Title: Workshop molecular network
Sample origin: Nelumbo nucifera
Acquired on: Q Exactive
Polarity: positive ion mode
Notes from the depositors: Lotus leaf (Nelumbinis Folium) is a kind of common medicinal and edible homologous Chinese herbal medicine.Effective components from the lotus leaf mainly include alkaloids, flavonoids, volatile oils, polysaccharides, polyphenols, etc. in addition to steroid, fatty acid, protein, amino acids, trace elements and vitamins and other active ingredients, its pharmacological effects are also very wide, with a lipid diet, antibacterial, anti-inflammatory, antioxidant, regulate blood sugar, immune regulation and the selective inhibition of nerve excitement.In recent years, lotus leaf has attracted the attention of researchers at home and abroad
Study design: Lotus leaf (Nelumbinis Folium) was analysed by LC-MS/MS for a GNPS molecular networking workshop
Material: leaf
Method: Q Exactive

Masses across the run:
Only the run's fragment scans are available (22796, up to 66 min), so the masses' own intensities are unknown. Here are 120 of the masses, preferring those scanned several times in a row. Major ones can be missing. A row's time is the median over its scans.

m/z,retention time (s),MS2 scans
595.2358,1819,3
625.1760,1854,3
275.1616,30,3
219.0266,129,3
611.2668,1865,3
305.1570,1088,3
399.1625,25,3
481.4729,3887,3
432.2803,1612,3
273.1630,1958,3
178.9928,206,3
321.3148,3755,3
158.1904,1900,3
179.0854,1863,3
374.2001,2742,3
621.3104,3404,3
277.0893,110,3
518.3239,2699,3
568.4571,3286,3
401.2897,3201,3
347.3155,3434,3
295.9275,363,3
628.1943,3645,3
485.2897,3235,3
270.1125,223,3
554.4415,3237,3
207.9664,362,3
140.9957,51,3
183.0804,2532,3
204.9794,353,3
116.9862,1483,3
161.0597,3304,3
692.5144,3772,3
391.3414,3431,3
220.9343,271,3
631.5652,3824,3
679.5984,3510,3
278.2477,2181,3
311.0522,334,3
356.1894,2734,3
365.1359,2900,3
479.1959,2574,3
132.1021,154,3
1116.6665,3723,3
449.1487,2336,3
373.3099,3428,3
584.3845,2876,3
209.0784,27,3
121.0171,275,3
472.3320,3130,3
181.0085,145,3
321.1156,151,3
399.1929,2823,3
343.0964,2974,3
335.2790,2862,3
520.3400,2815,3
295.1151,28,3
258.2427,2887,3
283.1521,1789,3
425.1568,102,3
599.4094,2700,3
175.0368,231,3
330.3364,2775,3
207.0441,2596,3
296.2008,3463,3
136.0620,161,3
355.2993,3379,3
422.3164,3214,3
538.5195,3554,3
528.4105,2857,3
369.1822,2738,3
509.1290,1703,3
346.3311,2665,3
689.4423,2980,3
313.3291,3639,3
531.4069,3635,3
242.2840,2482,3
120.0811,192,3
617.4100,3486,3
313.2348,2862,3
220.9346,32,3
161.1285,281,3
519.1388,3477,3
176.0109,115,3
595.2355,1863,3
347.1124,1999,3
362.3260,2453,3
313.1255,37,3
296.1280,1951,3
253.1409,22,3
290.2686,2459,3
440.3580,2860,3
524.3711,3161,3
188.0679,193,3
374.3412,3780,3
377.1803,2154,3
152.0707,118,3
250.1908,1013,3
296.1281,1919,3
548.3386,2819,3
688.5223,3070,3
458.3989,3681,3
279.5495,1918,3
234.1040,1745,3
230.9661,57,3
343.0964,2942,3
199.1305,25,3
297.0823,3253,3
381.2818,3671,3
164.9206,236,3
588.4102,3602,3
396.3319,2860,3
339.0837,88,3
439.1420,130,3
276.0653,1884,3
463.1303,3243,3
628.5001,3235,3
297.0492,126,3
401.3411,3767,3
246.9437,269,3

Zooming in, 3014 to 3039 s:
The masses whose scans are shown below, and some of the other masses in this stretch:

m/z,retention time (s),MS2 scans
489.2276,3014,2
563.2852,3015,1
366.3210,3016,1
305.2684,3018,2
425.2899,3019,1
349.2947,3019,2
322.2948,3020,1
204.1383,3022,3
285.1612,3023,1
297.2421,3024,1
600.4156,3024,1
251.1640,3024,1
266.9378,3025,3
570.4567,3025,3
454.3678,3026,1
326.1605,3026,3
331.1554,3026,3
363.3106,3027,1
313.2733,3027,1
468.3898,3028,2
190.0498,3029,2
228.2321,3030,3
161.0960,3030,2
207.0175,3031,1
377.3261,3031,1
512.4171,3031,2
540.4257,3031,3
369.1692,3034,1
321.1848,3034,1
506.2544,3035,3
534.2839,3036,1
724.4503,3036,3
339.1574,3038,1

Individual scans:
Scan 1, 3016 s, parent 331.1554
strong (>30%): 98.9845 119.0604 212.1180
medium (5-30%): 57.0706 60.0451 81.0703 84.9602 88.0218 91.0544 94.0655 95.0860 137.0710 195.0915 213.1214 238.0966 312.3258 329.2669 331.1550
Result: Best ion formula, uncertain: C20H19N4O+. Likely class: Benzene and substituted derivatives.
Chance of each structure for C20H18N4O [M+H]+: 0.33 1-(N,N'-diphenylcarbamimidoyl)-3-phenylurea, O=C(NC(=Nc1ccccc1)Nc1ccccc1)Nc1ccccc1 | 0.67 something else
Annotated peaks: 331.1550 = C20H19N4O+ (precursor) | 212.1180 = C13H14N3+ | 195.0915 = C13H11N2+ | 137.0710 = C7H9N2O+ | 119.0604 = C7H7N2+ | 95.0860 = C7H11+ | 94.0655 = C6H8N+ | 91.0544 = C7H7+ | 81.0703 = C6H9+ | 60.0451 = C2H6NO+ | 57.0706 = C4H9+

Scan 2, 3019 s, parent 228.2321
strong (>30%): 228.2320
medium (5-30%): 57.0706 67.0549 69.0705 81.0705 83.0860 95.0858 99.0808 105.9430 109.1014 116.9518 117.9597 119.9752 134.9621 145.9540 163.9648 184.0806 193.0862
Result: Best ion formula, uncertain: C14H30NO+.

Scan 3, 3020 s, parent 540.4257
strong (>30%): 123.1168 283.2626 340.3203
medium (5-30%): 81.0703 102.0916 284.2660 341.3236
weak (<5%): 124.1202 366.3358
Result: C31H58NO6+; most likely C31H57NO6 as [M+H]+. No structure assigned.

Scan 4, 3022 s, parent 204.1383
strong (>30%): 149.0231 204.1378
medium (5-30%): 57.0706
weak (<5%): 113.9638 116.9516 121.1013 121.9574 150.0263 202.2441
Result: Best ion formula, uncertain: C13H18NO+.

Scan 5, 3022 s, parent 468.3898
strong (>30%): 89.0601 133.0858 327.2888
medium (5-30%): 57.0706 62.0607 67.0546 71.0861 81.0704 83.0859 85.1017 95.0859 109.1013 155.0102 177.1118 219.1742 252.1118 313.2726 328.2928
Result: C24H54NO7+; most likely C24H50O7 as [M+NH4]+. No structure assigned.
Chance of each structure for C24H50O7 [M+NH4]+: 0.31 Hexaethylene glycol monododecyl ether, CCCCCCCCCCCCOCCOCCOCCOCCOCCOCCO | 0.69 something else
Annotated peaks: 219.1742 = C15H23O+ | 109.1013 = C8H13+ | 95.0859 = C7H11+ | 85.1017 = C6H13+ | 83.0859 = C6H11+ | 81.0704 = C6H9+ | 71.0861 = C5H11+ | 67.0546 = C5H7+ | 57.0706 = C4H9+

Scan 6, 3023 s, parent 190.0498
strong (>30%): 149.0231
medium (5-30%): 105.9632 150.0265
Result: Best ion formula, uncertain: C10H8NO3+.
Annotated peaks: 149.0231 = C8H5O3+ (loss of C2H3N)

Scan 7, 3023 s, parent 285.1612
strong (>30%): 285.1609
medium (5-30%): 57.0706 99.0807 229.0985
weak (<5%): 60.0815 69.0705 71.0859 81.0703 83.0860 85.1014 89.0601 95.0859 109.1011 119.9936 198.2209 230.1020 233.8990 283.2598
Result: Best ion formula, uncertain: C17H26KO+. Another ion of the same compound would help confirm this.
Annotated peaks: 285.1609 = C17H26KO+ (precursor) | 229.0985 = C13H18KO+ (loss of C4H8) | 109.1011 = C8H13+ | 99.0807 = C6H11O+ | 95.0859 = C7H11+ | 85.1014 = C6H13+ | 83.0860 = C6H11+ | 81.0703 = C6H9+ | 71.0859 = C5H11+ | 69.0705 = C5H9+ | 57.0706 = C4H9+

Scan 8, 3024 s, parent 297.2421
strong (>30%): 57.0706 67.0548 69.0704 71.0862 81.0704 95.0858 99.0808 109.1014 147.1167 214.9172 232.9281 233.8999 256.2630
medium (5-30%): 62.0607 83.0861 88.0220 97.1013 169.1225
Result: The ion is C18H33O3+.
Annotated peaks: 169.1225 = C10H17O2+ | 147.1167 = C11H15+ | 109.1014 = C8H13+ | 99.0808 = C6H11O+ | 97.1013 = C7H13+ | 95.0858 = C7H11+ | 83.0861 = C6H11+ | 81.0704 = C6H9+ | 71.0862 = C5H11+ | 69.0704 = C5H9+ | 67.0548 = C5H7+ | 57.0706 = C4H9+

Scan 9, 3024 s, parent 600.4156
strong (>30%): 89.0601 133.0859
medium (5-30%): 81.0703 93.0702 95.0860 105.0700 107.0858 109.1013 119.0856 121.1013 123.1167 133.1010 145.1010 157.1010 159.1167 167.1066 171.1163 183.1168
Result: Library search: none. Formula: undetermined. By mass alone: 159.1167 C12H15+, 157.1010 C12H13+, 145.1010 C11H13+, 133.1010 C10H13+, 133.0859 C6H13O3+, 123.1167 C9H15+, 121.1013 C9H13+, 119.0856 C9H11+, 109.1013 C8H13+, 107.0858 C8H11+, 105.0700 C8H9+, 95.0860 C7H11+, 93.0702 C7H9+, 89.0601 C4H9O2+, 81.0703 C6H9+.

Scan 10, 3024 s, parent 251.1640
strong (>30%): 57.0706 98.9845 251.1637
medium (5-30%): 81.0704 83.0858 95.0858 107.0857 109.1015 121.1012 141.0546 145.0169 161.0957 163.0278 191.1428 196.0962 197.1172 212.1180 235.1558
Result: C15H23O3+; most likely C15H22O3 as [M+H]+. No structure assigned.

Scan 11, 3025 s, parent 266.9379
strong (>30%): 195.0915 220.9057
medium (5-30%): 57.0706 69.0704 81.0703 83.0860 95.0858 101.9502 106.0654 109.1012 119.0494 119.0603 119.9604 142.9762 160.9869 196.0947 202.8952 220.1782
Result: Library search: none. Formula: undetermined.

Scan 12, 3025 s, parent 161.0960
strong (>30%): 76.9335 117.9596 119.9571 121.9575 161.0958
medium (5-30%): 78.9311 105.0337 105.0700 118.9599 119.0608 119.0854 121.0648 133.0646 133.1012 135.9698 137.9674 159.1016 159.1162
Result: Best ion formula, uncertain: C11H13O+. This spectrum alone may not be enough to confirm it. Some main peaks are unassigned, so the spectrum may be mixed.

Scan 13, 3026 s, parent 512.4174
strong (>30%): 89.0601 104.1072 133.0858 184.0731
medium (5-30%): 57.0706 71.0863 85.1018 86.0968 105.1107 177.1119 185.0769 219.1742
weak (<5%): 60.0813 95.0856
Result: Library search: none. Formula: undetermined. By mass alone: 133.0858 C6H13O3+, 104.1072 C5H14NO+, 89.0601 C4H9O2+, 86.0968 C5H12N+.

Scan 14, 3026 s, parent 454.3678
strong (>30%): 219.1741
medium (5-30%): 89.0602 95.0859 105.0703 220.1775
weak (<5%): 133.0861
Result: Best ion formula, uncertain: C30H48NO2+.
Annotated peaks: 219.1741 = C15H23O+ | 105.0703 = C8H9+ | 95.0859 = C7H11+

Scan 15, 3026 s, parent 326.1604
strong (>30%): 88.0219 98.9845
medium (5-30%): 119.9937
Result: [M+H]+ of C17H27NOS2; a weak lead is CN(C)C(=S)Sc1cc(C(C)(C)C)c(O)c(C(C)(C)C)c1 or something close to it.
Chance of each structure for C17H27NOS2 [M+H]+: 0.28 CN(C)C(=S)Sc1cc(C(C)(C)C)c(O)c(C(C)(C)C)c1 | 0.72 something else
Annotated peaks: 119.9937 = C3H6NS2+ | 88.0219 = C3H6NS+

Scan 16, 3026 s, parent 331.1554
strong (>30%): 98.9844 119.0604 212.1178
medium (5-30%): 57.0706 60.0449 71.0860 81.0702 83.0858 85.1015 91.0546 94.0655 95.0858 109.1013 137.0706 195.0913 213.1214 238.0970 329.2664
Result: Best ion formula, uncertain: C20H19N4O+. Likely class: Benzene and substituted derivatives.
Chance of each structure for C20H18N4O [M+H]+: 0.33 1-(N,N'-diphenylcarbamimidoyl)-3-phenylurea, O=C(NC(=Nc1ccccc1)Nc1ccccc1)Nc1ccccc1 | 0.67 something else
Annotated peaks: 238.0970 = C14H12N3O+ (loss of C6H7N) | 212.1178 = C13H14N3+ | 195.0913 = C13H11N2+ | 137.0706 = C7H9N2O+ | 119.0604 = C7H7N2+ | 109.1013 = C8H13+ | 95.0858 = C7H11+ | 94.0655 = C6H8N+ | 91.0546 = C7H7+ | 83.0858 = C6H11+ | 81.0702 = C6H9+ | 71.0860 = C5H11+ | 60.0449 = C2H6NO+ | 57.0706 = C4H9+

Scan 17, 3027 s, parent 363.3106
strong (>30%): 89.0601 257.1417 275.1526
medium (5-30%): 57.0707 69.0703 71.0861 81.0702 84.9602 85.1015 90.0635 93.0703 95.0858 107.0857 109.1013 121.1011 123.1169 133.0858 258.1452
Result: [M+H]+ of C20H42O5; a weak lead is 3,6,9,12-Tetraoxatetracosan-1-ol, CCCCCCCCCCCCOCCOCCOCCOCCO or something close to it. Likely class: Organooxygen compounds.
Annotated peaks: 123.1169 = C9H15+ | 121.1011 = C9H13+ | 109.1013 = C8H13+ | 107.0857 = C8H11+ | 95.0858 = C7H11+ | 93.0703 = C7H9+ | 85.1015 = C6H13+ | 81.0702 = C6H9+ | 71.0861 = C5H11+ | 69.0703 = C5H9+ | 57.0707 = C4H9+

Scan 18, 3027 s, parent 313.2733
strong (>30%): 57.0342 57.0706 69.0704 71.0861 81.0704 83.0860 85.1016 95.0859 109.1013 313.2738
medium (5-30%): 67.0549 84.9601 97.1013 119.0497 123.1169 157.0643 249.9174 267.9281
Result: Likely the lipid MG 16:0 (C19H38O4, [M+H-H2O]+).
Annotated peaks: 313.2738 = C19H37O3+ (precursor) | 123.1169 = C9H15+ | 109.1013 = C8H13+ | 97.1013 = C7H13+ | 95.0859 = C7H11+ | 85.1016 = C6H13+ | 83.0860 = C6H11+ | 81.0704 = C6H9+ | 71.0861 = C5H11+ | 69.0704 = C5H9+ | 67.0549 = C5H7+ | 57.0706 = C4H9+ | 57.0342 = C3H5O+

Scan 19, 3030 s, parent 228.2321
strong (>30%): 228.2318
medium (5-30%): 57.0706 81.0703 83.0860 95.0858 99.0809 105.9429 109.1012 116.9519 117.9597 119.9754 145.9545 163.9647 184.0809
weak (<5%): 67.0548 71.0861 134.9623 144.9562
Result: The ion is C14H30NO+. This scan alone may not settle the call.

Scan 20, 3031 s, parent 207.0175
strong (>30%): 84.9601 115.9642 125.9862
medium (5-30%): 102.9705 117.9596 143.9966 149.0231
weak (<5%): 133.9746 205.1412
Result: Reads as inorganic or metal-containing ion.

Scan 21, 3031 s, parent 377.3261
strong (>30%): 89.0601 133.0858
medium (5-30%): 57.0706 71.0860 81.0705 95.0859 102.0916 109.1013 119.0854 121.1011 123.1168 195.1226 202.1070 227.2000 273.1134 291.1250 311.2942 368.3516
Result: C21H45O5+; most likely C21H44O5 as [M+H]+. No structure assigned. Likely class: Organooxygen compounds.
Chance of each structure for C21H44O5 [M+H]+: 0.16 2-[2-[2-(2-tridecoxyethoxy)ethoxy]ethoxy]ethanol, CCCCCCCCCCCCCOCCOCCOCCOCCO | 0.84 something else
Annotated peaks: 311.2942 = C20H39O2+ | 195.1226 = C8H19O5+ | 123.1168 = C9H15+ | 121.1011 = C9H13+ | 119.0854 = C9H11+ | 109.1013 = C8H13+ | 95.0859 = C7H11+ | 81.0705 = C6H9+ | 71.0860 = C5H11+ | 57.0706 = C4H9+

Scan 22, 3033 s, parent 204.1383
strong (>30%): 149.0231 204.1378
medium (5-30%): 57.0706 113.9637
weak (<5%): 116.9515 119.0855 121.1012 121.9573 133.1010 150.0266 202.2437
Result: Best ion formula, uncertain: C13H18NO+.

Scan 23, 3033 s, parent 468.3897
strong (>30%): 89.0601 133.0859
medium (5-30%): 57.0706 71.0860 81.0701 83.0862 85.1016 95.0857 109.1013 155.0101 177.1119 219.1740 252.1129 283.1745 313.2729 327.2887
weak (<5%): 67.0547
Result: C24H54NO7+; most likely C24H50O7 as [M+NH4]+. No structure assigned. Likely class: Organooxygen compounds.
Chance of each structure for C24H50O7 [M+NH4]+: 0.31 Hexaethylene glycol monododecyl ether, CCCCCCCCCCCCOCCOCCOCCOCCOCCOCCO | 0.69 something else
Annotated peaks: 283.1745 = C12H27O7+ | 219.1740 = C15H23O+ | 109.1013 = C8H13+ | 95.0857 = C7H11+ | 85.1016 = C6H13+ | 83.0862 = C6H11+ | 81.0701 = C6H9+ | 71.0860 = C5H11+ | 67.0547 = C5H7+ | 57.0706 = C4H9+

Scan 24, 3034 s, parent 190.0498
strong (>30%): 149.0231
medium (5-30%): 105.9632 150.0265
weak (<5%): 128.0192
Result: Best ion formula, uncertain: C10H8NO3+.
Annotated peaks: 149.0231 = C8H5O3+ (loss of C2H3N)

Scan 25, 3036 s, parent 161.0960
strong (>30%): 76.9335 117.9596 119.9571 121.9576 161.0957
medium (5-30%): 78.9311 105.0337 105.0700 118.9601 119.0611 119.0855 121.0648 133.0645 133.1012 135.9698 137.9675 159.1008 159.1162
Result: Best ion formula, uncertain: C11H13O+. May be an in-source fragment. Some main peaks are unassigned, so the spectrum may be mixed.

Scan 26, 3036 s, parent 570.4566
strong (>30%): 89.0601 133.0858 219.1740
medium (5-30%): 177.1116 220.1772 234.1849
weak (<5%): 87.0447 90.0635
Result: The ion is C29H64NO9+. Likely class: Organooxygen compounds. This scan alone may not settle the call.
Annotated peaks: 234.1849 = C15H24NO+ | 219.1740 = C15H23O+ | 177.1116 = C8H17O4+ | 133.0858 = C6H13O3+ | 89.0601 = C4H9O2+ | 87.0447 = C4H7O2+

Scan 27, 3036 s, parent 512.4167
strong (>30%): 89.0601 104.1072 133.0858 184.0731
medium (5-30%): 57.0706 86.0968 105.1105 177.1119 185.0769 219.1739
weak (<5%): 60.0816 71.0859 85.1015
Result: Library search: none. Formula: undetermined. By mass alone: 133.0858 C6H13O3+, 104.1072 C5H14NO+, 89.0601 C4H9O2+, 86.0968 C5H12N+.

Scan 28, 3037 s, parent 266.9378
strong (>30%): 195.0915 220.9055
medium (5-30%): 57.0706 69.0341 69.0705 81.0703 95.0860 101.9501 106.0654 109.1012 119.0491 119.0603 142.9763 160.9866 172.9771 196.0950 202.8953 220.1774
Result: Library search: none. Formula: undetermined.

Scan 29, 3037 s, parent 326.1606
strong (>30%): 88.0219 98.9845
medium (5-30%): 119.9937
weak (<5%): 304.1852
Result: [M+H]+ of C17H27NOS2; a weak lead is CN(C)C(=S)Sc1cc(C(C)(C)C)c(O)c(C(C)(C)C)c1 or something close to it.
Chance of each structure for C17H27NOS2 [M+H]+: 0.28 CN(C)C(=S)Sc1cc(C(C)(C)C)c(O)c(C(C)(C)C)c1 | 0.72 something else
Annotated peaks: 119.9937 = C3H6NS2+ | 88.0219 = C3H6NS+

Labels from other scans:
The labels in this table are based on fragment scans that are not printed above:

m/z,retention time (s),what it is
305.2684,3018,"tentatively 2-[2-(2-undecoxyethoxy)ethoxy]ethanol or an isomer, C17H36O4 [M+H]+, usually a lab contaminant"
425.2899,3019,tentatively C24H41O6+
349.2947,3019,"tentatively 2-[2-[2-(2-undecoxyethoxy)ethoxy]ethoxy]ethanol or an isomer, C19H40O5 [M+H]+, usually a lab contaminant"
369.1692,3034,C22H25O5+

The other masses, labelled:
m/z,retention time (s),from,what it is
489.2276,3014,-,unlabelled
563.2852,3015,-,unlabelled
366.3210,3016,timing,"probably [M+NH4]+ of the molecule that gives 349.2947 (C19H40O5), usually a lab contaminant"
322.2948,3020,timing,"probably [M+NH4]+ of the molecule that gives 305.2684 (tentatively 2-[2-(2-undecoxyethoxy)ethoxy]ethanol or an isomer), usually a lab contaminant"
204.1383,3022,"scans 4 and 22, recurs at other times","tentatively C13H18NO+ (perhaps background, or a peak's tail)"
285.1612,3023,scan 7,tentatively C17H26KO+
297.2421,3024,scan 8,C18H33O3+
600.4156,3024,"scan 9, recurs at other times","unlabelled (perhaps background, or a peak's tail)"
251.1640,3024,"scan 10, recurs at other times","probably C15H22O3 [M+H]+ (perhaps background, or a peak's tail)"
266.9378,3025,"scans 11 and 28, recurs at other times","unlabelled (perhaps background, or a peak's tail)"
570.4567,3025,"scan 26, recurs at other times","probably C29H64NO9+ (perhaps background, or a peak's tail)"
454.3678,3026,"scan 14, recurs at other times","tentatively C30H48NO2+ (perhaps background, or a peak's tail)"
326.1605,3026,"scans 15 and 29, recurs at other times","tentatively CN(C)C(=S)Sc1cc(C(C)(C)C)c(O)c(C(C)(C)C)c1 or an isomer, C17H27NOS2 [M+H]+ (perhaps background, or a peak's tail)"
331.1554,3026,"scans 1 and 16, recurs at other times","tentatively C20H19N4O+ (perhaps background, or a peak's tail)"
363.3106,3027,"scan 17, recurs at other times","tentatively 3,6,9,12-Tetraoxatetracosan-1-ol or an isomer, C20H42O5 [M+H]+, usually a lab contaminant (perhaps background, or a peak's tail)"
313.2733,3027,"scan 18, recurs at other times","likely MG 16:0, C19H38O4 [M+H-H2O]+ (perhaps background, or a peak's tail)"
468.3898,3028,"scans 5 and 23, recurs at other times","probably C24H50O7 [M+NH4]+ (perhaps background, or a peak's tail)"
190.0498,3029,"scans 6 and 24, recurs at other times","tentatively C10H8NO3+ (perhaps background, or a peak's tail)"
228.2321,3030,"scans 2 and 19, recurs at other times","tentatively C14H30NO+ (perhaps background, or a peak's tail)"
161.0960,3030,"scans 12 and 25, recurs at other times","tentatively C11H13O+ (the spectrum may be mixed) (perhaps background, or a peak's tail)"
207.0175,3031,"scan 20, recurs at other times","probably an inorganic or metal-containing ion (perhaps background, or a peak's tail)"
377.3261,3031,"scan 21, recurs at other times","probably C21H44O5 [M+H]+ (perhaps background, or a peak's tail)"
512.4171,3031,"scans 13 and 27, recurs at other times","unlabelled (perhaps background, or a peak's tail)"
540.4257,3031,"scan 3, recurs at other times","probably C31H57NO6 [M+H]+ (perhaps background, or a peak's tail)"
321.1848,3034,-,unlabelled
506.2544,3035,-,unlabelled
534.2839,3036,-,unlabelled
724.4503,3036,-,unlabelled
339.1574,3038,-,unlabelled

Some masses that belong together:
- At 3018 s, 2 masses probably come from one molecule, tentatively 2-[2-(2-undecoxyethoxy)ethoxy]ethanol or an isomer (C17H36O4), usually a lab contaminant: 305.2684 [M+H]+ and 322.2948 [M+NH4]+.
- At 3019 s, 2 masses probably come from one molecule, tentatively 2-[2-[2-(2-undecoxyethoxy)ethoxy]ethoxy]ethanol or an isomer (C19H40O5), usually a lab contaminant: 349.2947 [M+H]+ and 366.3210 [M+NH4]+.